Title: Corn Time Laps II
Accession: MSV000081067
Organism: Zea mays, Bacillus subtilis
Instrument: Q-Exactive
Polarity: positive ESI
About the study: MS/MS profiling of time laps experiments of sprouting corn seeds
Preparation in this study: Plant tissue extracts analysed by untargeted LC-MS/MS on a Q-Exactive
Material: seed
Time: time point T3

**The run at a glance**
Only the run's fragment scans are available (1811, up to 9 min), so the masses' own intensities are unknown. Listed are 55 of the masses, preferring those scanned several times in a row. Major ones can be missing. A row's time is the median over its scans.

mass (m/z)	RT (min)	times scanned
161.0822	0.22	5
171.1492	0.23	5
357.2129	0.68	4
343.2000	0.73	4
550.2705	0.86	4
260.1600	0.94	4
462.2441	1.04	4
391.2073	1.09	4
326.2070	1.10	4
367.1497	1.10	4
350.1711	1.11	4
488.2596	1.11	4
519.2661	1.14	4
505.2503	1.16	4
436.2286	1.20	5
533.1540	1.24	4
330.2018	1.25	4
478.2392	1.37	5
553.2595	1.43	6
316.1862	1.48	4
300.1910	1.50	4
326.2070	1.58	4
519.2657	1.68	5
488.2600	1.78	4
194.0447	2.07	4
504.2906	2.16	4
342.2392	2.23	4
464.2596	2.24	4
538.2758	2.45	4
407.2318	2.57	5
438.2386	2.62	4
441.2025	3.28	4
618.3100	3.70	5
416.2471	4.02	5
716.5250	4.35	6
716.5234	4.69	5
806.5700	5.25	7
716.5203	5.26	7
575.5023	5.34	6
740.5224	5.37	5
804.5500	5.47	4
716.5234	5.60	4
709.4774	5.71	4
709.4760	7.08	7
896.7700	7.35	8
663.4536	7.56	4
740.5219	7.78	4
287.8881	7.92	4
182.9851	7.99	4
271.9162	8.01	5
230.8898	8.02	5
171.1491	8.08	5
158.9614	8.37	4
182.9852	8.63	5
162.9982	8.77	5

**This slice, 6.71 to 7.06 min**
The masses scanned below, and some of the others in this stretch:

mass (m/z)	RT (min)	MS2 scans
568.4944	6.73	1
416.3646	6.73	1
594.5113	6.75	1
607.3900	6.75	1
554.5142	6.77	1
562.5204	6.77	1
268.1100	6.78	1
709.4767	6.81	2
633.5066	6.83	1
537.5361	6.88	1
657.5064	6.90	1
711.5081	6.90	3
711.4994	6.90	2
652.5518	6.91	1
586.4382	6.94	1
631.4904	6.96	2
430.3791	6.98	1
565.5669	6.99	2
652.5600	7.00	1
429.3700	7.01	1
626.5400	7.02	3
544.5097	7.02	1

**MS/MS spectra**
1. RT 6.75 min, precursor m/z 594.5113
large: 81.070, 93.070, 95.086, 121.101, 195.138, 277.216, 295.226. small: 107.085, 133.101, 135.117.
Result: Likely formula C36H64O5 ([M+NH4]+, ion C36H68NO5+).
Peak assignments: 81.070 C6H9+ | 93.070 C7H9+ | 95.086 C7H11+ | 107.085 C8H11+ | 121.101 C9H13+ | 133.101 C10H13+ | 135.117 C10H15+ | 195.138 C12H19O2+ | 277.216 C18H29O2+ | 295.226 C18H31O3+

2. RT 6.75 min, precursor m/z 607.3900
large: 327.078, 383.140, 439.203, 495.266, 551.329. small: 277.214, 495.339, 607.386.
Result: Likely formula C38H55O4P ([M+H]+, ion C38H56O4P+).
Chance of each structure for C38H55O4P [M+H]+: CC(C)(C)c1ccc(OP(=O)(Oc2ccc(C(C)(C)C)cc2C(C)(C)C)Oc2ccc(C(C)(C)C)cc2C(C)(C)C)cc1 (in silico) 0.16 | (2-tert-butylphenyl) bis(2,4-ditert-butylphenyl) phosphate, CC(C)(C)c1ccc(OP(=O)(Oc2ccccc2C(C)(C)C)Oc2ccc(C(C)(C)C)cc2C(C)(C)C)c(C(C)(C)C)c1 0.04 | not listed 0.80
Peak assignments: 327.078 C18H16O4P+ | 383.140 C22H24O4P+ | 439.203 C26H32O4P+ | 495.266 C30H40O4P+ | 551.329 C34H48O4P+ loss of C4H8 | 607.386 precursor

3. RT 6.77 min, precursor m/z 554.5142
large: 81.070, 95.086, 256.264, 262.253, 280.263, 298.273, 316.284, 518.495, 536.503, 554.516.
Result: A weak lead: Cer 34:1;O3, C34H67NO4, [M+H]+.
Peak assignments: 81.070 C6H9+ | 95.086 C7H11+ | 256.264 C16H34NO+ | 262.253 C18H32N+ | 280.263 C18H34NO+ | 298.273 C18H36NO2+ | 316.284 C18H38NO3+ | 518.495 C34H64NO2+ loss of 2 H2O | 536.503 C34H66NO3+ loss of H2O | 554.516 precursor

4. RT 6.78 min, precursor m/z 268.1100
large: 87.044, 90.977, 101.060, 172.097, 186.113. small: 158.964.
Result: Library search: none. Formula: undetermined. By mass alone: 101.060 C5H9O2+, 87.044 C4H7O2+.

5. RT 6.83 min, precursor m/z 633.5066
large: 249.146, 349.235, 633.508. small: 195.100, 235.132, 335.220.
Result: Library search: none. Ranked ion formulas (unconfirmed): C37H70NaO6+, score 0.27.

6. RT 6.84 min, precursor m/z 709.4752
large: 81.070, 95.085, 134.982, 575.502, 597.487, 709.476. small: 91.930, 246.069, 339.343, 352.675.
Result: Likely formula C38H71O8P ([M+Na]+, ion C38H71NaO8P+). Class: Glycerophospholipids.
Peak assignments: 81.070 C6H9+ | 95.085 C7H11+ | 134.982 CH5NaO4P+ | 709.476 precursor

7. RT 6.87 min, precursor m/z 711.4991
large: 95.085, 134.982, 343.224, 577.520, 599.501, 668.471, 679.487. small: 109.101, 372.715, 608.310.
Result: Ion formula probably C40H72O8P+. This ion alone may not settle the call.
Peak assignments: 95.085 C7H11+ | 109.101 C8H13+ | 343.224 C15H36O6P+ | 577.520 C37H69O4+ | 599.501 C39H67O4+

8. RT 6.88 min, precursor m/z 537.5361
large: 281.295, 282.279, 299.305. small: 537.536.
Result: [M+H]+ of C34H68N2O2; probably N-[2-(hexadecanoylamino)ethyl]hexadecanamide, CCCCCCCCCCCCCCCC(=O)NCCNC(=O)CCCCCCCCCCCCCCC or a near isomer. Class: Fatty Acyls.
Peak assignments: 281.295 C18H37N2+ | 282.279 C18H36NO+ | 299.305 C18H39N2O+ | 537.536 precursor

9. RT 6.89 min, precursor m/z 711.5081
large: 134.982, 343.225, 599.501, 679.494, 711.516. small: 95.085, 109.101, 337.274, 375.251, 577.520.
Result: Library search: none. Formula: undetermined. By mass alone: 109.101 C8H13+, 95.085 C7H11+.

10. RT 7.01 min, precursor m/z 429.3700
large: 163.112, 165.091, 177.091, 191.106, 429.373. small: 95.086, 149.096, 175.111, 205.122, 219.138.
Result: The ion is C29H49O2+. Class: Prenol lipids.
Chance of each structure for C29H48O2 [M+H]+: Cc1c(C)c2c(c(C)c1O)CCC(C)(C=CCC(C)CCCC(C)CCCC(C)C)O2 0.26 | not listed 0.74
Peak assignments: 95.086 C7H11+ | 149.096 C10H13O+ | 163.112 C11H15O+ | 165.091 C10H13O2+ | 175.111 C12H15O+ | 177.091 C11H13O2+ | 191.106 C12H15O2+ | 205.122 C13H17O2+ | 219.138 C14H19O2+ | 429.373 precursor

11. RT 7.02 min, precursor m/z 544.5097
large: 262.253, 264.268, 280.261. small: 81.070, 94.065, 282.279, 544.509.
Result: [M+H-H2O]+ of Cer 36:3;O2, C36H67NO3 (rule-based lipid annotation).
Peak assignments: 81.070 C6H9+ | 94.065 C6H8N+ | 262.253 C18H32N+ | 264.268 C18H34N+ | 282.279 C18H36NO+ | 544.509 precursor

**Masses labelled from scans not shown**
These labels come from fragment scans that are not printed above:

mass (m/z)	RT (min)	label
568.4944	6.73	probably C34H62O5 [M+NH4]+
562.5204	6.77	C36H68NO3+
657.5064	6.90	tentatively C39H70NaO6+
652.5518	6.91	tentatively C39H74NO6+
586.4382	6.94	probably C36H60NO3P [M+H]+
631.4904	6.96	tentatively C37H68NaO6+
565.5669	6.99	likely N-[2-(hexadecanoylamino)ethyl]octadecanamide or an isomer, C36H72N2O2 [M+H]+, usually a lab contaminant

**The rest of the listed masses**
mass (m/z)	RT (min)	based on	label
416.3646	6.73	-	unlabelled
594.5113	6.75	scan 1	probably C36H64O5 [M+NH4]+
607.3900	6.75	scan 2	probably C38H55O4P [M+H]+
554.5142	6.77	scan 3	tentatively Cer 34:1;O3, C34H67NO4 [M+H]+
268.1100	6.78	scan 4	unlabelled
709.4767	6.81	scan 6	probably C38H71O8P [M+Na]+
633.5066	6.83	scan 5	unlabelled
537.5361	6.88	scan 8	likely N-[2-(hexadecanoylamino)ethyl]hexadecanamide or an isomer, C34H68N2O2 [M+H]+, usually a lab contaminant
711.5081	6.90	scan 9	unlabelled
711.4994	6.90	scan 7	tentatively C40H72O8P+
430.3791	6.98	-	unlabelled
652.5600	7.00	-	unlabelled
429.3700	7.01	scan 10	C29H49O2+
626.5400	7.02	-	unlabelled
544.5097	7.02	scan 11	Cer 36:3;O2, C36H67NO3 [M+H-H2O]+